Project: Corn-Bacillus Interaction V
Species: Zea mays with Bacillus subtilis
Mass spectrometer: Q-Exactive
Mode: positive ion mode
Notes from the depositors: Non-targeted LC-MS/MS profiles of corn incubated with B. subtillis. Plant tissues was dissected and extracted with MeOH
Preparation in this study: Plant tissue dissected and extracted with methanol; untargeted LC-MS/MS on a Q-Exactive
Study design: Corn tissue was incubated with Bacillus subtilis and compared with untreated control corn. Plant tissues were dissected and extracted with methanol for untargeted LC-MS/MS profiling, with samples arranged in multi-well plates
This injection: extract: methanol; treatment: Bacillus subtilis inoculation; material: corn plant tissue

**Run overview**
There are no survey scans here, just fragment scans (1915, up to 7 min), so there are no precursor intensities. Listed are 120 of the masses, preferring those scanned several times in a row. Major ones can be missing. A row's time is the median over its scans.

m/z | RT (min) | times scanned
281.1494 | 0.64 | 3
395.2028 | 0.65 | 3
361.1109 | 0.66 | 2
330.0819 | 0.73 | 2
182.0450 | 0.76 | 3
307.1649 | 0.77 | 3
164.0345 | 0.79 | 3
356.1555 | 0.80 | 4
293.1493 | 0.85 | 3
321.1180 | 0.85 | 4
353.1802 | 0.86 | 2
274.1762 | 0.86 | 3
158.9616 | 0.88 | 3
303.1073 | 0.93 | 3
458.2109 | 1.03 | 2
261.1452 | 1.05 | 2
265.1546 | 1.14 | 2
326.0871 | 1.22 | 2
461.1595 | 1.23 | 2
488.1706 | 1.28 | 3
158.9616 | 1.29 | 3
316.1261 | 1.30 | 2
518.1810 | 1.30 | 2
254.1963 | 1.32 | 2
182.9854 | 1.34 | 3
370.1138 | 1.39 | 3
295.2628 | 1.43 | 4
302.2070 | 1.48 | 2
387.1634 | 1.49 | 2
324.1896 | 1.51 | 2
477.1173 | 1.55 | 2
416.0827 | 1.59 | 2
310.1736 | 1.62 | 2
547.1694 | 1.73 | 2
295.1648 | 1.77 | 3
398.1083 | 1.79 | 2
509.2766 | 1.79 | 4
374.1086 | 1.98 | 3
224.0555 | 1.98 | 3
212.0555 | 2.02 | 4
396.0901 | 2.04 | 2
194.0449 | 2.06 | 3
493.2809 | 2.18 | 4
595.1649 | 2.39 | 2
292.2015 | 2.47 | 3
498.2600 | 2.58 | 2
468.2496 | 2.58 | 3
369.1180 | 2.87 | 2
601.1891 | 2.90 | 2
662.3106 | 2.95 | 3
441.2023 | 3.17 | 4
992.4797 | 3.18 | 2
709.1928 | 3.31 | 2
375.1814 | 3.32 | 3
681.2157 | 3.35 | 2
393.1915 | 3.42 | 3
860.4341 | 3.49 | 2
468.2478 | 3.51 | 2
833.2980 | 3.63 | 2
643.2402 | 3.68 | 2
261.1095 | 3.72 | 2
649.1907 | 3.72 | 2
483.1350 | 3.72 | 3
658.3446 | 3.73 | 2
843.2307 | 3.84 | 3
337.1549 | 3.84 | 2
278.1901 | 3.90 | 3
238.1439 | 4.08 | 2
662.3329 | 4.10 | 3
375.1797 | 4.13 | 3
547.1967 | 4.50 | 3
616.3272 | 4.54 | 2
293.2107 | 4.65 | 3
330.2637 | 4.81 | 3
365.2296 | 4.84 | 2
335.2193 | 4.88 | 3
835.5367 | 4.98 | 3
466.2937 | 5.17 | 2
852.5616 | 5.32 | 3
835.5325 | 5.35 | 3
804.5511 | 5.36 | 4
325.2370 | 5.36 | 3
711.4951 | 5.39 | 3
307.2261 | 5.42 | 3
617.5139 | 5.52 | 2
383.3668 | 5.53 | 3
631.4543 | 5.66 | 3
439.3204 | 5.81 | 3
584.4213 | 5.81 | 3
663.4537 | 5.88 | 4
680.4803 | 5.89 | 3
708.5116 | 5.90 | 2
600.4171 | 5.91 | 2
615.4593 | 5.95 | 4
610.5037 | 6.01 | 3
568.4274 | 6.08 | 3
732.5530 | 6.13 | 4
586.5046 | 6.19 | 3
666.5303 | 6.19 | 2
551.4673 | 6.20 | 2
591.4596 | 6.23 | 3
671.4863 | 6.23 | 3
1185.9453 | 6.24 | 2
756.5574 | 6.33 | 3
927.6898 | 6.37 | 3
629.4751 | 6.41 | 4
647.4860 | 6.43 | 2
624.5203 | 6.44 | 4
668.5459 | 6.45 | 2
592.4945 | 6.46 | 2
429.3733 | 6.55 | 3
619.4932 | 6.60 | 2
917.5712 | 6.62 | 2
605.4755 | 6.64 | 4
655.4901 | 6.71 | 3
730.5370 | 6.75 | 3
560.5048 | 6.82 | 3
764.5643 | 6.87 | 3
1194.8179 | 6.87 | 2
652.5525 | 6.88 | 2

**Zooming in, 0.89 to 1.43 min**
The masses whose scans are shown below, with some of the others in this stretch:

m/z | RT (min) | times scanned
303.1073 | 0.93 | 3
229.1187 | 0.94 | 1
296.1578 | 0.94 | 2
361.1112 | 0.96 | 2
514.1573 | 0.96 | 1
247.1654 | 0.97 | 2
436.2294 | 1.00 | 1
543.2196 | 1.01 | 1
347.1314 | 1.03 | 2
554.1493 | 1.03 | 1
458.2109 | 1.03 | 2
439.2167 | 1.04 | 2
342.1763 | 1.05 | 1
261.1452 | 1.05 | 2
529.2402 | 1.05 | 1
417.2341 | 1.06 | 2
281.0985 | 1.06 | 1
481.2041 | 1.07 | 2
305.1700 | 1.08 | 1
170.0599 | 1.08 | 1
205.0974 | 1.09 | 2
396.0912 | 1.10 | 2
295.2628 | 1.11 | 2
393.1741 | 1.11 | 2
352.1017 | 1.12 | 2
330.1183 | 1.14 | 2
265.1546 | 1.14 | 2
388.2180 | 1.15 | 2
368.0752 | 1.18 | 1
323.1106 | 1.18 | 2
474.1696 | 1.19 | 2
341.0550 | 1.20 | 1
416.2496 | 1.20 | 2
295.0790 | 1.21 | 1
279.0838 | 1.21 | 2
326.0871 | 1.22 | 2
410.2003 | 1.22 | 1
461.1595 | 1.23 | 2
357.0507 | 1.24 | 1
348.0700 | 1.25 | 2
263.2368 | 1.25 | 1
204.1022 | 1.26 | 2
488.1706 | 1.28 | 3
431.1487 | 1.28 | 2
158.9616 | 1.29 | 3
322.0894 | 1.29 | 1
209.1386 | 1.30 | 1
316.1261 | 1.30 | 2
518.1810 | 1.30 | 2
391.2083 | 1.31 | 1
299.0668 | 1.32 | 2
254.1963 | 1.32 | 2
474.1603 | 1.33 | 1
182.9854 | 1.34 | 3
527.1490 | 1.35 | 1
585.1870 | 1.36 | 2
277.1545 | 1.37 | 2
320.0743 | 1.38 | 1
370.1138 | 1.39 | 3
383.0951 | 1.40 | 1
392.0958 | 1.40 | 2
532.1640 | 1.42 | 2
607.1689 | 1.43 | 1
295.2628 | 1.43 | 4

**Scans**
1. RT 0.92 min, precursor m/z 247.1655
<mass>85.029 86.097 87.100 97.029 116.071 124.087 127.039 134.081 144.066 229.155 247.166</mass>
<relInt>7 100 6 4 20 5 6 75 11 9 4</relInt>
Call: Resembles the [M+H]+ spectrum of Leu-Glu (CC(C)CC(N)C(=O)NC(CCC(=O)O)C(=O)O, m/z 261.1445); the precursor differs by +H2 -O. Likely C11H22N2O4, observed as [M+H]+. The formula is firmer than the structure.
Peak assignments:
247.166 C11H23N2O4+ (precursor)
229.155 C11H21N2O3+
134.081 C5H12NO3+
116.071 C5H10NO2+
86.097 C5H12N+
85.029 C4H5O2+

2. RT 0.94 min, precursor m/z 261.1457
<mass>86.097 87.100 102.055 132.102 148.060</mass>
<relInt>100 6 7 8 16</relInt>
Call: C11H20N2O5, [M+H]+: Leu-Glu or an isomer (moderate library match). CC(C)CC(N)C(=O)NC(CCC(=O)O)C(=O)O The spectrum does not separate it from Isoleucylglutamate (CCC(C)C(N)C(=O)NC(CCC(=O)O)C(=O)O).
Peak assignments:
148.060 C5H10NO4+
102.055 C4H8NO2+
86.097 C5H12N+

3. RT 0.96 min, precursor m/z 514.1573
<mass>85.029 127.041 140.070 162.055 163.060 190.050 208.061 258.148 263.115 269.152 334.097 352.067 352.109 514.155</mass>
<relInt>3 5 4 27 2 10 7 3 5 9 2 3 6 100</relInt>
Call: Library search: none. No confident formula. Mass differences fit C12H20O10 to 190.050. Low-mass fragments fit 85.029 C4H5O2+.

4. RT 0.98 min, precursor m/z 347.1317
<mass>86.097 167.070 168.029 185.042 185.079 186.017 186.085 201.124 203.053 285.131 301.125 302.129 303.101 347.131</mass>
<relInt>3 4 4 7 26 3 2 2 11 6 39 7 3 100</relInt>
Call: C13H24NaO9+; most likely C13H24O9 as [M+Na]+. No structure assigned.
Peak assignments:
347.131 C13H24NaO9+ (precursor)
301.125 C12H22NaO7+
285.131 C12H22NaO6+
203.053 C6H12NaO6+
185.079 C7H14NaO4+
185.042 C6H10NaO5+
167.070 C9H11O3+

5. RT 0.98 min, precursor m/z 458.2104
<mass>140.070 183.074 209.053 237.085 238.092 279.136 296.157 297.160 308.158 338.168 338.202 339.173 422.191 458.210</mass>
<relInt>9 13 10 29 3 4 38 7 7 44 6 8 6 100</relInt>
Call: Tentative composition C18H33N3NaO9+.
Peak assignments:
458.210 C18H33N3NaO9+ (precursor)
338.168 C14H25N3NaO5+
308.158 C13H23N3NaO4+
296.157 C12H23N3NaO4+
238.092 C8H16NO7+
237.085 C9H14N2NaO4+
209.053 C7H10N2NaO4+
183.074 C6H12N2NaO3+
140.070 C7H10NO2+

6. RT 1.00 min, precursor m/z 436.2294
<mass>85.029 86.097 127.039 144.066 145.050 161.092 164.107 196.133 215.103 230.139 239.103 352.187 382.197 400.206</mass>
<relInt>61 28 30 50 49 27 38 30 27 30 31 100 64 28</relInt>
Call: C18H34N3O9+; most likely C18H33N3O9 as [M+H]+. No structure assigned. This scan alone may not settle the call.
Peak assignments:
400.206 C18H30N3O7+
382.197 C18H28N3O6+
352.187 C17H26N3O5+
239.103 C11H15N2O4+
230.139 C11H20NO4+
215.103 C9H15N2O4+
196.133 C11H18NO2+
164.107 C10H14NO+
161.092 C6H13N2O3+
145.050 C6H9O4+
144.066 C6H10NO3+
127.039 C6H7O3+
86.097 C5H12N+
85.029 C4H5O2+

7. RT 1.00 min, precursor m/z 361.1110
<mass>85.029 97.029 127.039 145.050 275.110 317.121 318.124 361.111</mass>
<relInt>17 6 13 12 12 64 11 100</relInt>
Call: C13H22NaO10+; most likely C13H22O10 as [M+Na]+. No structure assigned.
Peak assignments:
361.111 C13H22NaO10+ (precursor)
317.121 C12H22NaO8+
275.110 C10H20NaO7+
145.050 C6H9O4+
127.039 C6H7O3+
97.029 C5H5O2+
85.029 C4H5O2+

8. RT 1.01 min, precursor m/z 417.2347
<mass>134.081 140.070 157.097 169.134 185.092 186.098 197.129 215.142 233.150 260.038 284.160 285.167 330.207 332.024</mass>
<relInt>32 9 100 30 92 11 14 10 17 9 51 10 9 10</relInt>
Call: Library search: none. No confident formula. Low-mass fragments fit 134.081 C5H12NO3+.

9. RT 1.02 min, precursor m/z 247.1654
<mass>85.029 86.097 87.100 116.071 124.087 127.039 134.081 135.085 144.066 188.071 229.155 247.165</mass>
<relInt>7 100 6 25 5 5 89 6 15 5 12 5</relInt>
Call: C11H23N2O4+; most likely C11H22N2O4 as [M+H]+. No structure assigned. Likely class: Carboxylic acids and derivatives.
Chance of each structure for C11H22N2O4 [M+H]+:
CCC(C)C(N)C(=O)NC(C(=O)OC)C(C)O (in silico) 0.10
something else 0.90
Peak assignments:
247.165 C11H23N2O4+ (precursor)
229.155 C11H21N2O3+
144.066 C6H10NO3+
134.081 C5H12NO3+
127.039 C6H7O3+
116.071 C5H10NO2+
86.097 C5H12N+
85.029 C4H5O2+

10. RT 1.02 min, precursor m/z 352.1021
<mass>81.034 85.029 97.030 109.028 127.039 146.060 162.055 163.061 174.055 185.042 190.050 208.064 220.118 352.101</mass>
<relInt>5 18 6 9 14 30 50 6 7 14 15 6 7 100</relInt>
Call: Tentative composition C16H18NO8+.
Peak assignments:
352.101 C16H18NO8+ (precursor)
190.050 C10H8NO3+
174.055 C10H8NO2+
162.055 C9H8NO2+
146.060 C9H8NO+
127.039 C6H7O3+
109.028 C6H5O2+
97.030 C5H5O2+
85.029 C4H5O2+
81.034 C5H5O+

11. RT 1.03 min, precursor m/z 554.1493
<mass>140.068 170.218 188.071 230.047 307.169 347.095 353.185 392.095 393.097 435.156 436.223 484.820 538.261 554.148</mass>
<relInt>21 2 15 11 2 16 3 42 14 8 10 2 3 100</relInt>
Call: Tentative composition C22H29NNaO14+.
Peak assignments:
554.148 C22H29NNaO14+ (precursor)
392.095 C16H19NNaO9+
347.095 C12H20NaO10+
188.071 C11H10NO2+
140.068 C5H11NNaO2+

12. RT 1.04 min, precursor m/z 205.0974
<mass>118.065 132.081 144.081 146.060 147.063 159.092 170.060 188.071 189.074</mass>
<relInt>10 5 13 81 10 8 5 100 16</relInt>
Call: Level 2: Tryptophan | C11H12N2O2 | [M+H]+ | NC(Cc1c[nH]c2ccccc12)C(=O)O The spectrum does not separate it from O=C(O)CNCc1c[nH]c2ccccc12. Compound class: Organoheterocyclic compounds / Indoles and derivatives.
Peak assignments:
188.071 C11H10NO2+
170.060 C11H8NO+
159.092 C10H11N2+
146.060 C9H8NO+
144.081 C10H10N+
132.081 C9H10N+
118.065 C8H8N+

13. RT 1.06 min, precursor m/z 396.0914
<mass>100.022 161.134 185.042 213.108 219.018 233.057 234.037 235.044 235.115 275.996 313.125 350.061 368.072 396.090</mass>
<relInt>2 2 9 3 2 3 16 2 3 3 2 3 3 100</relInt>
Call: Tentative composition C15H19NNaO10+.
Chance of each structure for C15H19NO10 [M+Na]+:
DIMBOA + O-Hex, COc1ccc2c(c1)OC(OC1OC(CO)C(O)C(O)C1O)C(=O)N2O 0.26
something else 0.74
Peak assignments:
396.090 C15H19NNaO10+ (precursor)
368.072 C14H17NaO10+•
350.061 C14H15NaO9+•
275.996 C6H7NNaO10+
234.037 C9H9NNaO5+
185.042 C6H10NaO5+

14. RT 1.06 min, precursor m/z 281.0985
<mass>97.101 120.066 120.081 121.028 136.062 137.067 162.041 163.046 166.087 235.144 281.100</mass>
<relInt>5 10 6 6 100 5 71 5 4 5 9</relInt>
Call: Tentatively 3-hydroxy-2-(7H-purin-6-ylcarbamoylamino)butanoic acid, CC(O)C(NC(=O)Nc1ncnc2nc[nH]c12)C(=O)O (C10H12N6O4, [M+H]+).
Chance of each structure for C10H12N6O4 [M+H]+:
3-hydroxy-2-(7H-purin-6-ylcarbamoylamino)butanoic acid, CC(O)C(NC(=O)Nc1ncnc2nc[nH]c12)C(=O)O 0.64
something else 0.36
Peak assignments:
281.100 C10H13N6O4+ (precursor)
162.041 C6H4N5O+
136.062 C5H6N5+
120.066 C4H10NO3+

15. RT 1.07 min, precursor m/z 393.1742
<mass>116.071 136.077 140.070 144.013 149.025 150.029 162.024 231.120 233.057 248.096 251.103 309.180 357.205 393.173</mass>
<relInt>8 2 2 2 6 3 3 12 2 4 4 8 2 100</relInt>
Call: Tentative composition C15H30NaO10+. This scan alone may not settle the call.

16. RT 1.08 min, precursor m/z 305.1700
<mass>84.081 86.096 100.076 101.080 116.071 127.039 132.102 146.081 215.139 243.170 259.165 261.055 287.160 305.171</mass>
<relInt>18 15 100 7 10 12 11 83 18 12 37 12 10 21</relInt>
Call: C13H25N2O6+; most likely C13H24N2O6 as [M+H]+. No structure assigned. Likely class: Carboxylic acids and derivatives.
Peak assignments:
305.171 C13H25N2O6+ (precursor)
287.160 C13H23N2O5+
259.165 C12H23N2O4+
243.170 C12H23N2O3+
215.139 C10H19N2O3+
146.081 C6H12NO3+
132.102 C6H14NO2+
127.039 C6H7O3+
116.071 C5H10NO2+
100.076 C5H10NO+
86.096 C5H12N+
84.081 C5H10N+

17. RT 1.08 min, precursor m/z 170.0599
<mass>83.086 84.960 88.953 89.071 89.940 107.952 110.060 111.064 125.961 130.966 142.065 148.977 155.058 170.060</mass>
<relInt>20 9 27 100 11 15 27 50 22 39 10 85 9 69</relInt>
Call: Tentative composition C11H8NO+. This ion alone may not settle the call. Much of the strong signal is not assigned to this ion.

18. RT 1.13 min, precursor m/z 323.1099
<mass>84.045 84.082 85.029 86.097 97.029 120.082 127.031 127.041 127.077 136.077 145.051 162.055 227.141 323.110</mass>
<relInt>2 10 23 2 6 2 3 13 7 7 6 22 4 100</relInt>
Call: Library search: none. No confident formula. Low-mass fragments fit 120.082 C8H10N+, 97.029 C5H5O2+, 86.097 C5H12N+, 85.029 C4H5O2+, 84.082 C5H10N+, 84.045 C4H6NO+. Commonly read as 84.082 (lysine or pipecolate immonium), though other structures fit.

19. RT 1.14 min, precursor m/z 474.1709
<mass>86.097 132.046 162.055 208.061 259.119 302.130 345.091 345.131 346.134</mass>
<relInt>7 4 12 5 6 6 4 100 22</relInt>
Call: Tentatively Folinic acid, Nc1nc(=O)c2c([nH]1)NCC(CNc1ccc(C(=O)NC(CCC(=O)O)C(=O)O)cc1)N2C=O or a related isomer (C20H23N7O7, [M+H]+).
Chance of each structure for C20H23N7O7 [M+H]+:
Folinic acid, Nc1nc(=O)c2c([nH]1)NCC(CNc1ccc(C(=O)NC(CCC(=O)O)C(=O)O)cc1)N2C=O 0.35
10-Formyltetrahydrofolate, Nc1nc2c(c(=O)[nH]1)NC(CN(C=O)c1ccc(C(=O)NC(CCC(=O)O)C(=O)O)cc1)CN2 0.09
CN1C(=O)c2nc(N)nc(=O)n2CC1CNc1ccc(C(=O)NC(CCC(=O)O)C(=O)O)cc1 0.03
something else 0.53
Peak assignments:
345.131 C15H17N6O4+
162.055 C9H8NO2+
86.097 C5H12N+

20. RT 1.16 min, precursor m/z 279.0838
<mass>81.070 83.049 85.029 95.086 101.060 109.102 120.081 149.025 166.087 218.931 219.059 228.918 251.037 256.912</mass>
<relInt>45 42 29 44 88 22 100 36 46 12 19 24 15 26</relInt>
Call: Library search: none. No confident formula. Low-mass fragments fit 120.081 C8H10N+, 109.102 C8H13+, 95.086 C7H11+, 85.029 C4H5O2+, 81.070 C6H9+. Commonly read as 120.081 (phenylalanine immonium), though other structures fit.

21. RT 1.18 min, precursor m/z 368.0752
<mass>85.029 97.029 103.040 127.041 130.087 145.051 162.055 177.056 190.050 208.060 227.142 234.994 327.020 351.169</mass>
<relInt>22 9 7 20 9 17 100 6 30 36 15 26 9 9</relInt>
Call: Tentative composition C14H19KNO8+. This ion alone may not settle the call.
Peak assignments:
208.060 C10H10NO4+
190.050 C10H8NO3+
177.056 C10H9O3+
162.055 C9H8NO2+
130.087 C6H12NO2+
103.040 C4H7O3+
97.029 C5H5O2+
85.029 C4H5O2+

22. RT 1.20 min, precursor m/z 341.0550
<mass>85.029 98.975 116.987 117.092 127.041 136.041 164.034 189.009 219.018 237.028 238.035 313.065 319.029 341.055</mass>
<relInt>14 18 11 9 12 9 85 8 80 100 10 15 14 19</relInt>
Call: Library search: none. Tentative formulas, best first: C12H13N4O6S+, score 0.32. Low-mass fragments fit 85.029 C4H5O2+.

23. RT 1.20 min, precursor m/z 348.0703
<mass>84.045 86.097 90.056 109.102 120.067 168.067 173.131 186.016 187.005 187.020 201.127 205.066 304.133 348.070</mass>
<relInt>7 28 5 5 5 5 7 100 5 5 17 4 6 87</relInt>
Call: C14H15NNaO8+; most likely C14H15NO8 as [M+Na]+. No structure assigned. This ion alone may not settle the call.
Peak assignments:
348.070 C14H15NNaO8+ (precursor)
186.016 C8H5NNaO3+
120.067 C4H10NO3+
109.102 C8H13+
90.056 C3H8NO2+
84.045 C4H6NO+

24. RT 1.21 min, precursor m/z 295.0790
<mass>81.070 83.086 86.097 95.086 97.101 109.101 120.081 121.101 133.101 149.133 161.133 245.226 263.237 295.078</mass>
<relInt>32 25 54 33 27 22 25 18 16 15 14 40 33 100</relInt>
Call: Likely inorganic or metal-containing ion. This scan alone may not settle the call.

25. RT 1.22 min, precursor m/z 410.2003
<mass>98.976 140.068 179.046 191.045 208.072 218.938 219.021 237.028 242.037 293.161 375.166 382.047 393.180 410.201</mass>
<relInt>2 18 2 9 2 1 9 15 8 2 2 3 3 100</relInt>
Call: Composition C15H33NNaO10+; not identified further. This ion alone may not settle the call.

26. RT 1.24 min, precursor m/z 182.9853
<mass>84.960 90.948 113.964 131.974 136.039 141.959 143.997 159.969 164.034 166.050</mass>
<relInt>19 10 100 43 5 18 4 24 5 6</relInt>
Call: Likely inorganic or metal-containing ion.

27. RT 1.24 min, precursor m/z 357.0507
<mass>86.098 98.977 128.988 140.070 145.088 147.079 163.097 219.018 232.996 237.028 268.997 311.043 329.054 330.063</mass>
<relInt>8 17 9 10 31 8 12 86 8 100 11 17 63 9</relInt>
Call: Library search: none. Tentative formulas, best first: C12H13N4O7S+, score 0.35. Mass differences fit CO to 329.054. Low-mass fragments fit 86.098 C5H12N+.

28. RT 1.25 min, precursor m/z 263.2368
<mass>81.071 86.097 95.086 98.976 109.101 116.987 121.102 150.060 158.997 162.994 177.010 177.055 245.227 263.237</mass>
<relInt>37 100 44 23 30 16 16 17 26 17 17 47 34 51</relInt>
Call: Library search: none. No confident formula. Mass differences fit H2O to 245.227. Low-mass fragments fit 109.101 C8H13+, 95.086 C7H11+, 81.071 C6H9+.

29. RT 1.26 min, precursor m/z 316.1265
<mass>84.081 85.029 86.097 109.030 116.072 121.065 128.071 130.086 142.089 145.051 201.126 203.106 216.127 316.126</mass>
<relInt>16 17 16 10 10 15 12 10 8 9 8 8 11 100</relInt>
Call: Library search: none. No confident formula. Low-mass fragments fit 86.097 C5H12N+, 85.029 C4H5O2+, 84.081 C5H10N+. Commonly read as 86.097 (leucine or isoleucine immonium), 84.081 (lysine or pipecolate immonium), though other structures fit.

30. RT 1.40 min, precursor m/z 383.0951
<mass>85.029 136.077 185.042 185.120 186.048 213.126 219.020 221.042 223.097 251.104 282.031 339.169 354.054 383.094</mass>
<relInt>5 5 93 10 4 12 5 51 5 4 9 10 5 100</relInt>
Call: C15H20NaO10+; most likely C15H20O10 as [M+Na]+. No structure assigned.
Peak assignments:
383.094 C15H20NaO10+ (precursor)
223.097 C12H15O4+
221.042 C9H10NaO5+
185.042 C6H10NaO5+
85.029 C4H5O2+

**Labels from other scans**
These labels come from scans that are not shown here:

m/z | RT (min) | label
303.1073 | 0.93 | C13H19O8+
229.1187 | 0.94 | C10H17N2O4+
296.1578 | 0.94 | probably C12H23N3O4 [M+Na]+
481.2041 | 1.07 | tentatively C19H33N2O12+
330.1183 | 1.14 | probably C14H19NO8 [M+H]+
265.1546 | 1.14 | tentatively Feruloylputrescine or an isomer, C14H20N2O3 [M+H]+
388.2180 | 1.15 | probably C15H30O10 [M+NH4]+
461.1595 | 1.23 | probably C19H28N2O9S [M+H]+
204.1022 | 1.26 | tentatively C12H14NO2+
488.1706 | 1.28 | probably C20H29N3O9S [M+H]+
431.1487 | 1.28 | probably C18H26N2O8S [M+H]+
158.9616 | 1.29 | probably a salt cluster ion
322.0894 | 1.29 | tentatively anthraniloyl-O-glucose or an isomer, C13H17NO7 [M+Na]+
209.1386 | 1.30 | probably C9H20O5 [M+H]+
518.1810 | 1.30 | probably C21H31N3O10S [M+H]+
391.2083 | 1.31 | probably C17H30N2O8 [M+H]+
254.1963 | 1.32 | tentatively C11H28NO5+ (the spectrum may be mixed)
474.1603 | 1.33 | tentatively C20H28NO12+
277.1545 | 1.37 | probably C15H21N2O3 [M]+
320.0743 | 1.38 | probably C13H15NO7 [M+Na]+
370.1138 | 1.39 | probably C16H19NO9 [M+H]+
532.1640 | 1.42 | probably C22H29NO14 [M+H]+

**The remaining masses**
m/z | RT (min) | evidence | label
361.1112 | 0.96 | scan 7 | probably C13H22O10 [M+Na]+
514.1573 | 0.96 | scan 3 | unknown
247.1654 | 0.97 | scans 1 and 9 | probably C11H22N2O4 [M+H]+
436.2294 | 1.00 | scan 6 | probably C18H33N3O9 [M+H]+
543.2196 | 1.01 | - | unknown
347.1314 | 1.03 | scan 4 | probably C13H24O9 [M+Na]+
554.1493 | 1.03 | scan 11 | tentatively C22H29NNaO14+
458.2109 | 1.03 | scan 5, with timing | probably [M+Na]+ of the molecule that gives 436.2294 (C18H33N3O9)
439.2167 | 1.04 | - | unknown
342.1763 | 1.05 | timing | probably [M+NH4]+ of the molecule that gives 347.1314 (C13H24O9)
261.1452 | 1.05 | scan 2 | tentatively Leu-Glu or an isomer, C11H20N2O5 [M+H]+
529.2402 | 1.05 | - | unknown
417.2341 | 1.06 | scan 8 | unknown
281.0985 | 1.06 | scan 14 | tentatively 3-hydroxy-2-(7H-purin-6-ylcarbamoylamino)butanoic acid, C10H12N6O4 [M+H]+
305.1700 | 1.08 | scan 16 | probably C13H24N2O6 [M+H]+
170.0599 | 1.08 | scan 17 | tentatively C11H8NO+ (the spectrum may be mixed)
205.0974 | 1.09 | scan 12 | putatively Tryptophan or an isomer, C11H12N2O2 [M+H]+
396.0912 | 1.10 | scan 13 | tentatively C15H19NNaO10+
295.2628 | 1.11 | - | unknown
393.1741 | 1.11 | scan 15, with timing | probably [M+Na]+ of the molecule that gives 388.2180 (C15H30O10)
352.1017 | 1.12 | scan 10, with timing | tentatively C16H18NO8+, though it may just be [M+Na]+ of the molecule that gives 330.1183 (C14H19NO8)
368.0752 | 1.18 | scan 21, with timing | probably [M+K]+ of the molecule that gives 330.1183 (C14H19NO8)
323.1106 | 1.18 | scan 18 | unknown
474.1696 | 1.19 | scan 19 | tentatively Folinic acid or an isomer, C20H23N7O7 [M+H]+
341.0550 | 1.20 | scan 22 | unknown
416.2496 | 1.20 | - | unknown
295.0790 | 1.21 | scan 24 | probably an inorganic or metal-containing ion
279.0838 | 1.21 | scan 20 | unknown
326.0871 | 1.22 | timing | probably [M+H]+ of the molecule that gives 348.0700 (C14H15NO8)
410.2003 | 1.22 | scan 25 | probably C15H33NNaO10+
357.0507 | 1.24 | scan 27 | unknown
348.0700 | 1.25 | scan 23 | probably C14H15NO8 [M+Na]+
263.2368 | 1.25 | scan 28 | unknown
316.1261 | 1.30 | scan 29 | unknown
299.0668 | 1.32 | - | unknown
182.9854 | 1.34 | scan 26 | probably an inorganic or metal-containing ion
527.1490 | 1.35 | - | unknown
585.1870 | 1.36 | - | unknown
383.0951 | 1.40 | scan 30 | probably C15H20O10 [M+Na]+
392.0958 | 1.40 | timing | probably [M+Na]+ of the molecule that gives 370.1138 (C16H19NO9)
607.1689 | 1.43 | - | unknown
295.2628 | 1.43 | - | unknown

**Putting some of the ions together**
- At 1.00 min, 2 masses probably come from one molecule, C18H33N3O9: 436.2294 [M+H]+ and 458.2109 [M+Na]+.
- At 1.03 min, 2 masses probably come from one molecule, C13H24O9: 347.1314 [M+Na]+ and 342.1763 [M+NH4]+.
- At 1.14 min, 2 masses probably come from one molecule, C14H19NO8: 330.1183 [M+H]+ and 368.0752 [M+K]+.
- At 1.15 min, 2 masses probably come from one molecule, C15H30O10: 388.2180 [M+NH4]+ and 393.1741 [M+Na]+.
- At 1.25 min, 2 masses probably come from one molecule, C14H15NO8: 348.0700 [M+Na]+ and 326.0871 [M+H]+.
- At 1.39 min, 2 masses probably come from one molecule, C16H19NO9: 370.1138 [M+H]+ and 392.0958 [M+Na]+.